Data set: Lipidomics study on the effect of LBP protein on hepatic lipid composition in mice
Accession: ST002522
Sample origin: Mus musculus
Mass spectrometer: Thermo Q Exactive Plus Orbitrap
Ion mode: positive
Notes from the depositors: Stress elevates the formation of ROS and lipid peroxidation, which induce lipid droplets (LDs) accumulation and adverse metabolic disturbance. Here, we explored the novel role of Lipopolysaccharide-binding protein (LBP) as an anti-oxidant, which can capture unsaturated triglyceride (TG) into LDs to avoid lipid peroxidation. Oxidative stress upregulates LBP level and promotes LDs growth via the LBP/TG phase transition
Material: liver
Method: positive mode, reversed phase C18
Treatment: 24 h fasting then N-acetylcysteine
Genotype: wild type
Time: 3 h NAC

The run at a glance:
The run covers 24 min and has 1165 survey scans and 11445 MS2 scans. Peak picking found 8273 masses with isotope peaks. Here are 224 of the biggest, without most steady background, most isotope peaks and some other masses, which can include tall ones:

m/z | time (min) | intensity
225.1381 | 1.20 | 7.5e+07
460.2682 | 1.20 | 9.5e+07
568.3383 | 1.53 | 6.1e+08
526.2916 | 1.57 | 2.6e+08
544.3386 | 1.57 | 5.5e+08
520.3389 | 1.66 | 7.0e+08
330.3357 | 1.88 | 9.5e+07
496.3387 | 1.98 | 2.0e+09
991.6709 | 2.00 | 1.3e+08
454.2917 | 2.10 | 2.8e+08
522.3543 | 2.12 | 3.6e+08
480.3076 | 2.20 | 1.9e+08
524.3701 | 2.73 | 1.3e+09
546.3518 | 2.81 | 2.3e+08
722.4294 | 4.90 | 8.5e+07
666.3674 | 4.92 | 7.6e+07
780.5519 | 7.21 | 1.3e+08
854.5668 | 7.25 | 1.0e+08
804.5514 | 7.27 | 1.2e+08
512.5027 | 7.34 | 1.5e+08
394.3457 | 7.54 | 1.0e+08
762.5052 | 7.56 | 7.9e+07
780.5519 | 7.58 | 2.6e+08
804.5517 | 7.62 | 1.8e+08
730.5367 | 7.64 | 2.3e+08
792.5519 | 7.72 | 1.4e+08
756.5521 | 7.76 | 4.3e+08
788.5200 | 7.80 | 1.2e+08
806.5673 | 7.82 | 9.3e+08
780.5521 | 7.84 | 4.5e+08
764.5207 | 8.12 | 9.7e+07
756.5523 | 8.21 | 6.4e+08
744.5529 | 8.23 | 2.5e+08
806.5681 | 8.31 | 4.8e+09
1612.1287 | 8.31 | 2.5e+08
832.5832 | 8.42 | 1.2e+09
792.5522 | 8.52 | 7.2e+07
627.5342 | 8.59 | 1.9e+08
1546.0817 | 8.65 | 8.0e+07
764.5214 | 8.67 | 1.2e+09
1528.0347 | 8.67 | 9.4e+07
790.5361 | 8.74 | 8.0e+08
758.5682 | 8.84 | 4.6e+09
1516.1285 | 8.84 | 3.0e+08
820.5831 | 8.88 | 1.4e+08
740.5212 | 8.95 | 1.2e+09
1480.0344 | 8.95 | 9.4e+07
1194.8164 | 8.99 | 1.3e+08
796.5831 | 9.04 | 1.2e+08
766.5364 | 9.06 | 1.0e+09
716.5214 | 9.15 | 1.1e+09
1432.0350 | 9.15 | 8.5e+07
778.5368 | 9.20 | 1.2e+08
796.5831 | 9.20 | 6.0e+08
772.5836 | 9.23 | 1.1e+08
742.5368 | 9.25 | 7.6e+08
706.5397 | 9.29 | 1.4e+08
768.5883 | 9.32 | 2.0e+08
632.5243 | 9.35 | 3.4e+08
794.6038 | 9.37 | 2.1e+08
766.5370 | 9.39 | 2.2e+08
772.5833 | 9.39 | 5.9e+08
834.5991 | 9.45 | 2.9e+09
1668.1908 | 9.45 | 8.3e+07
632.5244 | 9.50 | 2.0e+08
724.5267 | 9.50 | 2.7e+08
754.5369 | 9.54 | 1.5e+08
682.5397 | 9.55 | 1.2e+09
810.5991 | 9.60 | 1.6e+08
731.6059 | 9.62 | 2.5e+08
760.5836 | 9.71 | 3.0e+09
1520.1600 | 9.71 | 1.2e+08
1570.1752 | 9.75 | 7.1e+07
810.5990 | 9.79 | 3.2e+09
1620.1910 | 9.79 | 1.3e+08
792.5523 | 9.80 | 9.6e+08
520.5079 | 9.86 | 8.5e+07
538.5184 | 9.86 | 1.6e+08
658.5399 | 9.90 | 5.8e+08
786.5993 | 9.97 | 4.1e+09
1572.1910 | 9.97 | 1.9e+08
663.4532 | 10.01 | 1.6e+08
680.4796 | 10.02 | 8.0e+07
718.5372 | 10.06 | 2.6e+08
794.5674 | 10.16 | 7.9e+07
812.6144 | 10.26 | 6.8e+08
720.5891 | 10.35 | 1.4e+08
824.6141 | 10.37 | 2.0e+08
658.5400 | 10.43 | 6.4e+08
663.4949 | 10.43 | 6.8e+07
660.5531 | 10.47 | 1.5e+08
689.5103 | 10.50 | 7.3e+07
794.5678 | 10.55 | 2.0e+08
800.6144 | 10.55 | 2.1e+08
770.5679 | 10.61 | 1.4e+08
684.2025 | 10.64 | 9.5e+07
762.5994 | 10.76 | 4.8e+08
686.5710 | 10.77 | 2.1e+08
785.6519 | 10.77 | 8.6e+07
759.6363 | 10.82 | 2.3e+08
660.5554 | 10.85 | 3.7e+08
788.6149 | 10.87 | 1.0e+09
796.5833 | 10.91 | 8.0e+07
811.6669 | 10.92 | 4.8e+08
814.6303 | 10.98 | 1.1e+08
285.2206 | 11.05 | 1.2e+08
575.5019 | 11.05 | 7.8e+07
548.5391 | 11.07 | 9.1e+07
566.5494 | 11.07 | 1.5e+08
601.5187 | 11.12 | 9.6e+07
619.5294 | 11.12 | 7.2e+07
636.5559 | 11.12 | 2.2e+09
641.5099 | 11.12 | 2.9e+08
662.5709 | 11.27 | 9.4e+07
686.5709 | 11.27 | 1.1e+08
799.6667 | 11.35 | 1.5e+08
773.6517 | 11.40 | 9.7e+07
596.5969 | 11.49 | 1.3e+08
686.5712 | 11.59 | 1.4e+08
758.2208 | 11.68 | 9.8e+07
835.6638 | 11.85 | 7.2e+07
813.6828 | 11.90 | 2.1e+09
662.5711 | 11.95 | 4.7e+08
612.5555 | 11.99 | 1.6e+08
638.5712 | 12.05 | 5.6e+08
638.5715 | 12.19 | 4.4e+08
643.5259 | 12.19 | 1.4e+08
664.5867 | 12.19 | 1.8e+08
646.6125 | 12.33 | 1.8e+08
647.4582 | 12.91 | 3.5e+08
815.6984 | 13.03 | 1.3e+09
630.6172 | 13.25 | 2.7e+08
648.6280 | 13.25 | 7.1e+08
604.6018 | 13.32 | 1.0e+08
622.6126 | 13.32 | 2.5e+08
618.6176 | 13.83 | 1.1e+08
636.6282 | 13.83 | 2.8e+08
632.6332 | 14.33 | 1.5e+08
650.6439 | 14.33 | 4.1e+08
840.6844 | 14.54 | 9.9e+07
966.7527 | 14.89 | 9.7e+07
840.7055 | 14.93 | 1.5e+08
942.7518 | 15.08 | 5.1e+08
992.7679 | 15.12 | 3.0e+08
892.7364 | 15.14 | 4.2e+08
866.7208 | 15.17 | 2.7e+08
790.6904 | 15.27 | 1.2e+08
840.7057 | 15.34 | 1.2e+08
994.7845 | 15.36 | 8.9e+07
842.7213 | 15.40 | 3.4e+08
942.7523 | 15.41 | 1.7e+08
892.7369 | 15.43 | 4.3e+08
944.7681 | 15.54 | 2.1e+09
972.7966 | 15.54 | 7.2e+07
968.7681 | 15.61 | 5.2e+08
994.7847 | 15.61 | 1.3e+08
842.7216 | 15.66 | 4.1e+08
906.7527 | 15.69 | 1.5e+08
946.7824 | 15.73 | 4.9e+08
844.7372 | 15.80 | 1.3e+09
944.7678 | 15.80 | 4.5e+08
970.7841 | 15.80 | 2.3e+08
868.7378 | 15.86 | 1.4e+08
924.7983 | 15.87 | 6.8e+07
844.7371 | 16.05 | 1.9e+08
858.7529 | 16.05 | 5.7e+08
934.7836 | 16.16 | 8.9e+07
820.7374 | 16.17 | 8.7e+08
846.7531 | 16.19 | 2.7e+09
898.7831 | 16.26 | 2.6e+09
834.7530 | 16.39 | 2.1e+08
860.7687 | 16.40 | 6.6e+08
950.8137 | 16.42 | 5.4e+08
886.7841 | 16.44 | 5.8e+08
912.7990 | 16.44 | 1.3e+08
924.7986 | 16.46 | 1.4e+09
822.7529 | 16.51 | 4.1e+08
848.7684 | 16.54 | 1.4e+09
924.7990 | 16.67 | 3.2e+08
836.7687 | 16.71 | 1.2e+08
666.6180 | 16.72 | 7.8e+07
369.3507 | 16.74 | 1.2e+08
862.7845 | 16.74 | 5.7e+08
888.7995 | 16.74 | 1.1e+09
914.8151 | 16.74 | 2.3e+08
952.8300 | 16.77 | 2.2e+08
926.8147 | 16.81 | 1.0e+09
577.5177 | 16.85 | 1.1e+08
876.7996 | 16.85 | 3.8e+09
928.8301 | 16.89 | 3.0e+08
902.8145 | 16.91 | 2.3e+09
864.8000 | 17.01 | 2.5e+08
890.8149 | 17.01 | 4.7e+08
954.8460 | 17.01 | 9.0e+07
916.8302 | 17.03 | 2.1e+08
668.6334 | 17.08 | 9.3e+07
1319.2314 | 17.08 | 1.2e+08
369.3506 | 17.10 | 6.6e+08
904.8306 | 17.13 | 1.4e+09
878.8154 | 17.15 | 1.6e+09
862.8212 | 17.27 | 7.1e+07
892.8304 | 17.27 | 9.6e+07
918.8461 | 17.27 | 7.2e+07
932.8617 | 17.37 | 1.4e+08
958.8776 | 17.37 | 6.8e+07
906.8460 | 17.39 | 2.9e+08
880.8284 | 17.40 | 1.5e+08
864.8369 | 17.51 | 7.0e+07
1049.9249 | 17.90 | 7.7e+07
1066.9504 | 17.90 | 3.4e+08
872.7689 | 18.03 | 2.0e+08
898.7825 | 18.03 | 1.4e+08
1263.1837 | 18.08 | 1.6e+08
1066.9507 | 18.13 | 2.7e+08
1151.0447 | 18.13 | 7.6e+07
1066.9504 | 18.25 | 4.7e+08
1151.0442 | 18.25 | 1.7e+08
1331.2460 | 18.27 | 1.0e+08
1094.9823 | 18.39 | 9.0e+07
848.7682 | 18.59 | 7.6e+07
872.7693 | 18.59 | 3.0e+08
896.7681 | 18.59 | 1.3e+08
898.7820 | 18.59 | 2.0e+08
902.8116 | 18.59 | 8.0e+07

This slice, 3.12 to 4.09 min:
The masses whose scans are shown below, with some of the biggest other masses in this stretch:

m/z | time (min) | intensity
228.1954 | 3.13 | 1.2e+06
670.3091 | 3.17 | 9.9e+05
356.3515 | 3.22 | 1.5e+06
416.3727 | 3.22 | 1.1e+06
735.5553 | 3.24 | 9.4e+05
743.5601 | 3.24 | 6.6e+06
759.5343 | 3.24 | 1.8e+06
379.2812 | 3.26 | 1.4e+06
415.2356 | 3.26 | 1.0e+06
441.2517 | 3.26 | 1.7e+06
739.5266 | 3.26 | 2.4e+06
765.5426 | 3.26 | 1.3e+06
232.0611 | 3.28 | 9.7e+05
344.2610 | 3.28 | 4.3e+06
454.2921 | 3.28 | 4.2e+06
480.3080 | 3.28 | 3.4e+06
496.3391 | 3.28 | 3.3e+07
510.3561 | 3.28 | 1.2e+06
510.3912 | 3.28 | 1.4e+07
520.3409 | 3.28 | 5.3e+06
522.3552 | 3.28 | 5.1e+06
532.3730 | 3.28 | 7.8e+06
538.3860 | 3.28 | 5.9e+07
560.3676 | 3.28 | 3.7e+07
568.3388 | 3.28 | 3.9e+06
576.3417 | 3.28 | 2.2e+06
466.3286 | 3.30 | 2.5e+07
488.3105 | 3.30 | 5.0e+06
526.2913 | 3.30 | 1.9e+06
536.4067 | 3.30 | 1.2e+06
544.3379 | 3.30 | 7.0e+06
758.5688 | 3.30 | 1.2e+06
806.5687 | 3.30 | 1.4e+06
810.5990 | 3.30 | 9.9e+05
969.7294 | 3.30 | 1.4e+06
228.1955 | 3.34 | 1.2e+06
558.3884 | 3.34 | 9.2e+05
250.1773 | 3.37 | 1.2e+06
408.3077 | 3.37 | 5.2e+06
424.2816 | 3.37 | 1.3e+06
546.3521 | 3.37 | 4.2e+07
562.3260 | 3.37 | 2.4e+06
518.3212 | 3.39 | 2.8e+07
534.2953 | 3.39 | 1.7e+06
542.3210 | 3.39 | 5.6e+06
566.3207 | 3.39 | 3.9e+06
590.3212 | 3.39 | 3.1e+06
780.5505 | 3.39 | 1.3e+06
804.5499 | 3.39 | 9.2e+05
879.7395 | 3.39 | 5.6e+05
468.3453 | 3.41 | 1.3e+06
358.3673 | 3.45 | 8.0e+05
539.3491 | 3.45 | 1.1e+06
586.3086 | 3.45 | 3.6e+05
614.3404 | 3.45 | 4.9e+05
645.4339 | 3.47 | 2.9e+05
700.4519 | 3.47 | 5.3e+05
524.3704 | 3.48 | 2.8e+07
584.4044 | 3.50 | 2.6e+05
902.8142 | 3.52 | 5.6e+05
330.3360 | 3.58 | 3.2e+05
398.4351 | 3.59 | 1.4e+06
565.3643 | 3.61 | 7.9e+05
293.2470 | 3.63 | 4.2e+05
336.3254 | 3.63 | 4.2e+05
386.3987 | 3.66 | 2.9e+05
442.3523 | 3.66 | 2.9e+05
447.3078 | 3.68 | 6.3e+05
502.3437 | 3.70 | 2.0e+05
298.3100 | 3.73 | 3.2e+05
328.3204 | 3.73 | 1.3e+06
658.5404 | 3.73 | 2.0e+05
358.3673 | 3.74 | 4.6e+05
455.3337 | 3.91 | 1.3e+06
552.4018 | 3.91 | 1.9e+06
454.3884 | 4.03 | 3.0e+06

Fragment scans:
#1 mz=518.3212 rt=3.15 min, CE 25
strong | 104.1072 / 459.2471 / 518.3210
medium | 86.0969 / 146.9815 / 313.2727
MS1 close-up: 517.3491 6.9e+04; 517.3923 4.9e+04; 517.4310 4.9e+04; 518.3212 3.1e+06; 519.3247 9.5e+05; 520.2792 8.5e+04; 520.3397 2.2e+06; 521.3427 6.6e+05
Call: [M+Na]+ of LPC 16:0, C24H50NO7P; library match, given at the level the spectrum supports.
Assigned peaks:
- 86.0969 C5H12N+
- 104.1072 C5H14NO+
- 146.9815 C2H5NaO4P+
- 459.2471 C21H41NaO7P+ loss of C3H9N
- 518.3210 precursor

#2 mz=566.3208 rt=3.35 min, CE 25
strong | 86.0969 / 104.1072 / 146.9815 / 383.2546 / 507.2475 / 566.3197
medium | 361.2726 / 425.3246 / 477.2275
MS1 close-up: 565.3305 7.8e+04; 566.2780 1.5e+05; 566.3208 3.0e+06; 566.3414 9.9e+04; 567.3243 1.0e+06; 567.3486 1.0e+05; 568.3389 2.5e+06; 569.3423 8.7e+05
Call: Probably LPC 20:4, C28H50NO7P, as [M+Na]+.
Assigned peaks:
- 86.0969 C5H12N+
- 104.1072 C5H14NO+
- 146.9815 C2H5NaO4P+
- 361.2726 C21H38NaO3+
- 507.2475 C25H41NaO7P+ loss of C3H9N
- 566.3197 precursor

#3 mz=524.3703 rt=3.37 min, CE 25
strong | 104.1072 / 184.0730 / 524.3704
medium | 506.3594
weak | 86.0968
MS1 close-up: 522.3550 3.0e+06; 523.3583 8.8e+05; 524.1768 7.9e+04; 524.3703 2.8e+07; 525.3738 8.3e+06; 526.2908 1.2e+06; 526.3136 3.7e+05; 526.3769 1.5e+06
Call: [M+H]+ of LPC 18:0, C26H54NO7P (rule-based lipid annotation).
Assigned peaks:
- 86.0968 C5H12N+
- 104.1072 C5H14NO+
- 184.0730 C5H15NO4P+
- 506.3594 C26H53NO6P+ loss of H2O
- 524.3704 precursor

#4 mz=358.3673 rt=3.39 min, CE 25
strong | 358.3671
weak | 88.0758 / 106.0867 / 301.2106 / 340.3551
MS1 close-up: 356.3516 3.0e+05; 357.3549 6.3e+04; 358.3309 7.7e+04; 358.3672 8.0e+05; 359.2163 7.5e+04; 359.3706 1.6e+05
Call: Tentative composition C22H48NO2+.

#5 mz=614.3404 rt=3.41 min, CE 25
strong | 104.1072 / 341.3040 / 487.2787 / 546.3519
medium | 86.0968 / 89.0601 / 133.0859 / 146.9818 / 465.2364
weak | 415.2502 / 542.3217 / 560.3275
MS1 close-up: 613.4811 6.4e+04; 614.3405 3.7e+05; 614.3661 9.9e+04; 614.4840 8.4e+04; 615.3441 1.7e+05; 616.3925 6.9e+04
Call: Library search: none. No confident formula. Fragments with one fitting formula: 104.1072 C5H14NO+, 89.0601 C4H9O2+, 86.0968 C5H12N+.

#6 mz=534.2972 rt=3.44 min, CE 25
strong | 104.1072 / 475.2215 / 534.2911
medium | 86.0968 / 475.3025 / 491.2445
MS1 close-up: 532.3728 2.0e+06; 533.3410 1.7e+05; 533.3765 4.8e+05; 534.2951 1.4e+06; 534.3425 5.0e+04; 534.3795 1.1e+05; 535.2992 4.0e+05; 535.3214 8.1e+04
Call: This mass peaks at the same time as that of scan 1, and the two masses fit one molecule, C24H50NO7P, as [M+Na]+ there and [M+K]+ here. Probably LPC 16:0, C24H50NO7P, as [M+K]+.
Assigned peaks:
- 86.0968 C5H12N+
- 104.1072 C5H14NO+
- 475.2215 C21H41KO7P+ loss of C3H9N
- 534.2911 precursor

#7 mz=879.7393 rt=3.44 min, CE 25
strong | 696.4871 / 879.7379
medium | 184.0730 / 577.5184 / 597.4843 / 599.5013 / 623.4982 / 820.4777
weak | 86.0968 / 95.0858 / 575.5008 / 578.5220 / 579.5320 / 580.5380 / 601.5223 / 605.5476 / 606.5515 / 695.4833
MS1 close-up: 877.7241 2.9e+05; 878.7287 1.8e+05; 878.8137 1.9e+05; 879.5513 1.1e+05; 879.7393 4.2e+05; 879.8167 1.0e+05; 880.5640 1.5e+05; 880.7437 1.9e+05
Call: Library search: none. No confident formula. Fragments with one fitting formula: 95.0858 C7H11+, 86.0968 C5H12N+.

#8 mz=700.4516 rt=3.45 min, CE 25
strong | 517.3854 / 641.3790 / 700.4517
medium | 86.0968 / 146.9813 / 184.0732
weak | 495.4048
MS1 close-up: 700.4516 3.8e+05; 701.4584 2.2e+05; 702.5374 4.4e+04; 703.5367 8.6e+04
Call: Probably PC 27:1;O, C35H68NO9P, as [M+Na]+.
Assigned peaks:
- 86.0968 C5H12N+
- 146.9813 C2H5NaO4P+
- 517.3854 C30H54NaO5+
- 641.3790 C32H59NaO9P+ loss of C3H9N
- 700.4517 precursor

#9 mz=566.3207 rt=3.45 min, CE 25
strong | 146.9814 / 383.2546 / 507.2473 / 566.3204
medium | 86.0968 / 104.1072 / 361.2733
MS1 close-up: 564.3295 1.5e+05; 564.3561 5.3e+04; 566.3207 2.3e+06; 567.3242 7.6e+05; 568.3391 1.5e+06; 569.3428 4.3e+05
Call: Probably LPC 20:4, C28H50NO7P, as [M+Na]+.
Assigned peaks:
- 86.0968 C5H12N+
- 104.1072 C5H14NO+
- 146.9814 C2H5NaO4P+
- 507.2473 C25H41NaO7P+ loss of C3H9N
- 566.3204 precursor

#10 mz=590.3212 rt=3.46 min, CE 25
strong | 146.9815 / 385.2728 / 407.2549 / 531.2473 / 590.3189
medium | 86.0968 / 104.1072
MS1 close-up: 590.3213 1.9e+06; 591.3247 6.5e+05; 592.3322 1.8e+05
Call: Probably LPC 22:6, C30H50NO7P, as [M+Na]+.
Assigned peaks:
- 86.0968 C5H12N+
- 104.1072 C5H14NO+
- 146.9815 C2H5NaO4P+
- 531.2473 C27H41NaO7P+ loss of C3H9N
- 590.3189 precursor

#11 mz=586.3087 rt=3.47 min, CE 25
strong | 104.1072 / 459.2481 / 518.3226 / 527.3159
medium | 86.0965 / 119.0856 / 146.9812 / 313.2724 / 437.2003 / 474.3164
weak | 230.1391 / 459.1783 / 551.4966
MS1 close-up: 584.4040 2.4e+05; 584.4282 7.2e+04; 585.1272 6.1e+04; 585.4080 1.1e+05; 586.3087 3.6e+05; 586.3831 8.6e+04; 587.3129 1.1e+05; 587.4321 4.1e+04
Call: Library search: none. No confident formula. Fragments with one fitting formula: 119.0856 C9H11+, 104.1072 C5H14NO+, 86.0965 C5H12N+.

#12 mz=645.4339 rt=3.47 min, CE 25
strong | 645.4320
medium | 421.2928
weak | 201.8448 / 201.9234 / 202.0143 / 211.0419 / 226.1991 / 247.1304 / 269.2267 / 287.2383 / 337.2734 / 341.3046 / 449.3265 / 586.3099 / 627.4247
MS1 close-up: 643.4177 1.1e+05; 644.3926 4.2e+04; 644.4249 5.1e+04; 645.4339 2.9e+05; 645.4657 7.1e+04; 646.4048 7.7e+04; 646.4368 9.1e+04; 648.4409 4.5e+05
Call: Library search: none. Formula candidates: C32H62N4O7P+ 0.40. Neutral losses: H2O to 627.4247.

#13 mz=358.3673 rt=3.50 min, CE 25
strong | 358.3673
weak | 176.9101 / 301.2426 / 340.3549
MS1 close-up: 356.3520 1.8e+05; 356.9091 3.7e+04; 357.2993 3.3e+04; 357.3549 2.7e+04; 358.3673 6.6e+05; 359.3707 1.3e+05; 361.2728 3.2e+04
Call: Tentative composition C22H48NO2+.

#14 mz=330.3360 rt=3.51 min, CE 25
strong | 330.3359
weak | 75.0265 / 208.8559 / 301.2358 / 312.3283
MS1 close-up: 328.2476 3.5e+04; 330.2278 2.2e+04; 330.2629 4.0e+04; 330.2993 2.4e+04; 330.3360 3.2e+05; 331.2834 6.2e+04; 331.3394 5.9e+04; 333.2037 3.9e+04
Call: Tentative composition C20H44NO2+.

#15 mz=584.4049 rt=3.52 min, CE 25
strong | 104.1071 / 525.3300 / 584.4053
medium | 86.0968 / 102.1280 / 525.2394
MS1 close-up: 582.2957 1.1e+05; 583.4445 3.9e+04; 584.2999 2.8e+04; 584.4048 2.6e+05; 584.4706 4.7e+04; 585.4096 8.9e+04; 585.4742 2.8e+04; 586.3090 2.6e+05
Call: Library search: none. No confident formula. Fragments with one fitting formula: 104.1071 C5H14NO+, 102.1280 C6H16N+, 86.0968 C5H12N+.

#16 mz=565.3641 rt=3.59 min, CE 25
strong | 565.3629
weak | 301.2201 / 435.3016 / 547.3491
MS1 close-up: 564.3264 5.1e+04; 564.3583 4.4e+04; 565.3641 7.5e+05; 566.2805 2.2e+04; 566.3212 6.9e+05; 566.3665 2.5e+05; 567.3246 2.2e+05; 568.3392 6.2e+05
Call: C29H54N2NaO5S+; most likely C29H54N2O5S as [M+Na]+. No structure assigned. Likely class: Fatty Acyls. Another ion of the same compound would help confirm this.
Assigned peaks:
- 301.2201 C17H33O2S+
- 435.3016 C23H44N2NaO2S+
- 565.3629 precursor

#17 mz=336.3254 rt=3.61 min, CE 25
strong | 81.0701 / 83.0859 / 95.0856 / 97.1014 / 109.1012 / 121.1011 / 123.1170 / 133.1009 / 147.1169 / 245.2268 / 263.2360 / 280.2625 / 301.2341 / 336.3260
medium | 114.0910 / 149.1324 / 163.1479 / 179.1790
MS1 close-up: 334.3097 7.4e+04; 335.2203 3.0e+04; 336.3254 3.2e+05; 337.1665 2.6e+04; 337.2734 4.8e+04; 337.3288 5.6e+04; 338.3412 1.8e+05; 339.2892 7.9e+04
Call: C22H42NO+; most likely C22H41NO as [M+H]+. No structure assigned.
Assigned peaks:
- 81.0701 C6H9+
- 83.0859 C6H11+
- 95.0856 C7H11+
- 97.1014 C7H13+
- 109.1012 C8H13+
- 114.0910 C6H12NO+
- 121.1011 C9H13+
- 123.1170 C9H15+
- 133.1009 C10H13+
- 147.1169 C11H15+
- 149.1324 C11H17+
- 163.1479 C12H19+
- 179.1790 C13H23+
- 336.3260 precursor

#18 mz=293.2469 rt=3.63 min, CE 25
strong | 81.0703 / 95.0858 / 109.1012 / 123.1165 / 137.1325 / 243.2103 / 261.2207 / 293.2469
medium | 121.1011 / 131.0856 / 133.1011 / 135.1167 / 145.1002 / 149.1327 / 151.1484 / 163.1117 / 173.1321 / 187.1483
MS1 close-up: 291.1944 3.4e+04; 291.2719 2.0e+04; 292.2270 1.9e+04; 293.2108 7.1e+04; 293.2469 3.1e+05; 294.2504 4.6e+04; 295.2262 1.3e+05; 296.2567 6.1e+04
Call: A weak lead: FA 18:3 methyl ester, C19H32O2, [M+H]+.
Assigned peaks:
- 81.0703 C6H9+
- 95.0858 C7H11+
- 109.1012 C8H13+
- 121.1011 C9H13+
- 123.1165 C9H15+
- 131.0856 C10H11+
- 133.1011 C10H13+
- 135.1167 C10H15+
- 137.1325 C10H17+
- 149.1327 C11H17+
- 151.1484 C11H19+
- 163.1117 C11H15O+
- 243.2103 C18H27+
- 261.2207 C18H29O+ loss of CH4O
- 293.2469 precursor

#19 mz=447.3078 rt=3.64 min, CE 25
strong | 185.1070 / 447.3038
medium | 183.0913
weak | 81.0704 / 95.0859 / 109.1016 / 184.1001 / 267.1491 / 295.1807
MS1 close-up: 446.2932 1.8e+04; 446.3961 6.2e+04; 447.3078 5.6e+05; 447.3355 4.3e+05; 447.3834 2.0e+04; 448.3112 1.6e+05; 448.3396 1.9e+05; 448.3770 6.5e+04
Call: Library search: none. No confident formula. Fragments with one fitting formula: 95.0859 C7H11+, 81.0704 C6H9+.

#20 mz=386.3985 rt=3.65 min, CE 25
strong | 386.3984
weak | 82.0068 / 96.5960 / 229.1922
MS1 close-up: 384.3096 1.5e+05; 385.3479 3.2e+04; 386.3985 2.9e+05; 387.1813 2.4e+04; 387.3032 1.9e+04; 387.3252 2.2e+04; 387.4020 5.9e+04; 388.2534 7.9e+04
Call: Tentative composition C24H52NO2+. A better scan would help confirm this.

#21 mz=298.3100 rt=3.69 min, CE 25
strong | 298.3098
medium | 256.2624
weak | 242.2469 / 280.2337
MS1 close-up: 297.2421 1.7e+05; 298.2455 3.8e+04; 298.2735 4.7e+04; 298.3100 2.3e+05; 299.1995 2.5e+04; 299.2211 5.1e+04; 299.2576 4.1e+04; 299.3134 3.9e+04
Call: Ion formula C19H40NO+; adduct and structure open. A better scan would help confirm this.

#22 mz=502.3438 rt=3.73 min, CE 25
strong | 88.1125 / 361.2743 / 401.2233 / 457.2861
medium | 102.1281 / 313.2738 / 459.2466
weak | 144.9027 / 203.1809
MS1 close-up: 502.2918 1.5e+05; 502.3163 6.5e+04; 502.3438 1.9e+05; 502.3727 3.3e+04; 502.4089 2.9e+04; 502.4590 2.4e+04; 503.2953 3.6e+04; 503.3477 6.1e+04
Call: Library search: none. Formula candidates: C30H49NO3P+ 0.35. Fragments with one fitting formula: 102.1281 C6H16N+, 88.1125 C5H14N+. The spectrum may be mixed.

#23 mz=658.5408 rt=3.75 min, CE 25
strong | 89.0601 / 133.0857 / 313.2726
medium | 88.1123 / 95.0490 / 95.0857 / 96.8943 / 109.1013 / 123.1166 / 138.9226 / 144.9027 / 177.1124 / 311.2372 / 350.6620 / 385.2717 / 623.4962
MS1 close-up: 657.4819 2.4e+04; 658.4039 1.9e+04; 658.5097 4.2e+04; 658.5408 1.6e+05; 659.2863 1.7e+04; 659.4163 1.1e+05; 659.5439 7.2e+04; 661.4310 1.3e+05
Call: Ion formula C41H72NO5+; adduct and structure open.

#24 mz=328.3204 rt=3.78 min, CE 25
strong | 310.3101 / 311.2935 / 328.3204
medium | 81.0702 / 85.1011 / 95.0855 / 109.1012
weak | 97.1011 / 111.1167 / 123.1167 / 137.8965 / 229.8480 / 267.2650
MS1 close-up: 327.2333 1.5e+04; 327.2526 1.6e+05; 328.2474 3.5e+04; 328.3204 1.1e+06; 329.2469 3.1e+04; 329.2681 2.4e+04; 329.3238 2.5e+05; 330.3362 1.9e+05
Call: Ion formula C20H42NO2+; adduct and structure open.

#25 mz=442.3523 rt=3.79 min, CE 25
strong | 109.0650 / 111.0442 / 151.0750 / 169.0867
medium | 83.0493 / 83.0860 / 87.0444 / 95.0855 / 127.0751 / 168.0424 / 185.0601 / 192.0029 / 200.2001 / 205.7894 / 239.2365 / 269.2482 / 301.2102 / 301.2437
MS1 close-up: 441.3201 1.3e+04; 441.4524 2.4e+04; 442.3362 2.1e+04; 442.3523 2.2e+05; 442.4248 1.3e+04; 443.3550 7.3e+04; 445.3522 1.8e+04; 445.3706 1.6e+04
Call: Ion formula C25H48NO5+; adduct and structure open. A better scan would help confirm this.
Assigned peaks:
- 83.0493 C5H7O+
- 83.0860 C6H11+
- 87.0444 C4H7O2+
- 95.0855 C7H11+
- 109.0650 C7H9O+
- 111.0442 C6H7O2+
- 127.0751 C7H11O2+
- 151.0750 C9H11O2+
- 169.0867 C9H13O3+
- 239.2365 C16H31O+
- 269.2482 C17H33O2+

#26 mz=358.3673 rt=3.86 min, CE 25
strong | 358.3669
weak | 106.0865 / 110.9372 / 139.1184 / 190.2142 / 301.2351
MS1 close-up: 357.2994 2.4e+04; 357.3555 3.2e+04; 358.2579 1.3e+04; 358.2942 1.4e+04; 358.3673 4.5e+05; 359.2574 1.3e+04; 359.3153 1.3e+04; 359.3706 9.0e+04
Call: Tentative composition C22H48NO2+.

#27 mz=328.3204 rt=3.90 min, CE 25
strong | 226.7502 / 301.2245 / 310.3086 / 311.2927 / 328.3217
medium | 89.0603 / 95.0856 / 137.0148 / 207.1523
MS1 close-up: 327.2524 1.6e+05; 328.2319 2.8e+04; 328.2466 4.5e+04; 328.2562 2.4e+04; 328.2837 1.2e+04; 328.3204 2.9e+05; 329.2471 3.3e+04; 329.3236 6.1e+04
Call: Ion formula C20H42NO2+; adduct and structure open.

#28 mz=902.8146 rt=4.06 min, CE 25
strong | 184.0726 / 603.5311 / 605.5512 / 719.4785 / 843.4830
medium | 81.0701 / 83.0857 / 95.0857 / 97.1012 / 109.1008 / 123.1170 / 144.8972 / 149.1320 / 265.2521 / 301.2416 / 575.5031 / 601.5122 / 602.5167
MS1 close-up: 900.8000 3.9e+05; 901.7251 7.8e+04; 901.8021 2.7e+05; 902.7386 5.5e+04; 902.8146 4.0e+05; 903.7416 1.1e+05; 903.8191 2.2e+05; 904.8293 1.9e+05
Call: Ion formula C57H108NO6+; adduct and structure open.

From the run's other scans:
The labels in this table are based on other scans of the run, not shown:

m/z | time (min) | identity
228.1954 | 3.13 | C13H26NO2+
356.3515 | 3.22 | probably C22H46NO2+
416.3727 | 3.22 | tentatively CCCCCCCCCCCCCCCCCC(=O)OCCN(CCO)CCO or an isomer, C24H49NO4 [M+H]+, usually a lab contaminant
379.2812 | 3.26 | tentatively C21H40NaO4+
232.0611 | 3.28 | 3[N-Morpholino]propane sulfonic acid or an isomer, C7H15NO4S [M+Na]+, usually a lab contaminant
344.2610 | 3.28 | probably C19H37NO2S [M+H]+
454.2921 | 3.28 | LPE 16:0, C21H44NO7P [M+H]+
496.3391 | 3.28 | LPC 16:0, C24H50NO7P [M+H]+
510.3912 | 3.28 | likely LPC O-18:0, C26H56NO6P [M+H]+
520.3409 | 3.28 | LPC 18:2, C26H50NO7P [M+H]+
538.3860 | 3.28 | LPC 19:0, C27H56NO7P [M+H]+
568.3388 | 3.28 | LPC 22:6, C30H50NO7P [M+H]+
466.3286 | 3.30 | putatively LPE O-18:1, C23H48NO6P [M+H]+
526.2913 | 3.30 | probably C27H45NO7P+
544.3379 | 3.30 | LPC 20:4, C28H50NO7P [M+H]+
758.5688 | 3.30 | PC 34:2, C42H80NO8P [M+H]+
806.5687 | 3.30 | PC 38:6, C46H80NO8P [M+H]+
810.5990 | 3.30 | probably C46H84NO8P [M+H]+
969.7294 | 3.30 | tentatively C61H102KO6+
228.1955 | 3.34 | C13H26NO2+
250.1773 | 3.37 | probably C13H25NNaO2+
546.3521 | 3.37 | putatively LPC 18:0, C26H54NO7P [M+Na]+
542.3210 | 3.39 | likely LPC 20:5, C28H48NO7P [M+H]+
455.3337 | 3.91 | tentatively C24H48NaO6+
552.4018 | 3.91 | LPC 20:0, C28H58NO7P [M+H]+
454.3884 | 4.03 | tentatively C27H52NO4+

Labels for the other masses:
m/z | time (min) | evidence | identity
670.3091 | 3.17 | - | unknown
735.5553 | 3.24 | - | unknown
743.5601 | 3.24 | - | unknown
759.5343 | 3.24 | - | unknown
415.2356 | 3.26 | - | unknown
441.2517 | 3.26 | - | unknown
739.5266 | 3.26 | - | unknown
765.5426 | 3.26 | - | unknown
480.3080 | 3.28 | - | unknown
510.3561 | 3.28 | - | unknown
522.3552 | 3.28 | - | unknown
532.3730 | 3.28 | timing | probably [M+Na]+ of the molecule that gives 510.3912 (likely LPC O-18:0)
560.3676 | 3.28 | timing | probably [M+Na]+ of the molecule that gives 538.3860 (LPC 19:0)
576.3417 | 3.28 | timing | probably [M+K]+ of the molecule that gives 538.3860 (LPC 19:0)
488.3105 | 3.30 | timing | probably [M+Na]+ of the molecule that gives 466.3286 (putatively LPE O-18:1)
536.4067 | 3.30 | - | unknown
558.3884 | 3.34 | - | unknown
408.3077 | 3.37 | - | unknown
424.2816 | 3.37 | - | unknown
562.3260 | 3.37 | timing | probably [M+K]+ of the molecule that gives 546.3521 (putatively LPC 18:0)
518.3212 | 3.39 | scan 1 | putatively LPC 16:0, C24H50NO7P [M+Na]+
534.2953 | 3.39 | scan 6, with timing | probably [M+K]+ of the molecule that gives 518.3212 (putatively LPC 16:0)
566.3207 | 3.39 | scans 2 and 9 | likely LPC 20:4, C28H50NO7P [M+Na]+
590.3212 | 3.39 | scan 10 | likely LPC 22:6, C30H50NO7P [M+Na]+
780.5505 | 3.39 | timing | probably [M+Na]+ of the molecule that gives 758.5688 (PC 34:2)
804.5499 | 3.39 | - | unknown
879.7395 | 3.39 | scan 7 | unknown
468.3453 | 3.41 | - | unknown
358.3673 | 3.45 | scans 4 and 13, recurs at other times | tentatively C22H48NO2+ (perhaps background, or a peak's tail)
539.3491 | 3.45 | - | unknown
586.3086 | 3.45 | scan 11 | unknown
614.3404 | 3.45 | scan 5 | unknown
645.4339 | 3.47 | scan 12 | unknown
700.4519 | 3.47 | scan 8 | likely PC 27:1;O, C35H68NO9P [M+Na]+
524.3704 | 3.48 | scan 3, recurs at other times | LPC 18:0, C26H54NO7P [M+H]+ (perhaps background, or a peak's tail)
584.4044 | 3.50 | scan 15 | unknown
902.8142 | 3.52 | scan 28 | probably C57H108NO6+
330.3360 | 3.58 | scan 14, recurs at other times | tentatively C20H44NO2+ (perhaps background, or a peak's tail)
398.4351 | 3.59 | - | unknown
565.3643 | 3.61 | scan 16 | probably C29H54N2O5S [M+Na]+
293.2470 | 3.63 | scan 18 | tentatively FA 18:3 methyl ester, C19H32O2 [M+H]+
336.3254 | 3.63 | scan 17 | probably C22H41NO [M+H]+
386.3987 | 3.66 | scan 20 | tentatively C24H52NO2+
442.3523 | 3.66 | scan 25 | probably C25H48NO5+
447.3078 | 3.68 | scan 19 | unknown
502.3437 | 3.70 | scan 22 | unknown
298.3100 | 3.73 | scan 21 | probably C19H40NO+
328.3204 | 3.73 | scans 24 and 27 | probably C20H42NO2+
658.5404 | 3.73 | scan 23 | probably C41H72NO5+
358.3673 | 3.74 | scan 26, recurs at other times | tentatively C22H48NO2+ (perhaps background, or a peak's tail)

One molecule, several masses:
- At 3.28 min, 3 masses probably come from one molecule, LPC 19:0 (C27H56NO7P): 538.3860 [M+H]+, 560.3676 [M+Na]+ and 576.3417 [M+K]+.
- At 3.28 min, 2 masses probably come from one molecule, likely LPC O-18:0 (C26H56NO6P): 510.3912 [M+H]+ and 532.3730 [M+Na]+.
- At 3.30 min, 2 masses probably come from one molecule, putatively LPE O-18:1 (C23H48NO6P): 466.3286 [M+H]+ and 488.3105 [M+Na]+.
- At 3.30 min, 2 masses probably come from one molecule, PC 34:2 (C42H80NO8P): 758.5688 [M+H]+ and 780.5505 [M+Na]+.
- At 3.37 min, 2 masses probably come from one molecule, putatively LPC 18:0 (C26H54NO7P): 546.3521 [M+Na]+ and 562.3260 [M+K]+.
- At 3.39 min, 2 masses probably come from one molecule, putatively LPC 16:0 (C24H50NO7P): 518.3212 [M+Na]+ and 534.2953 [M+K]+.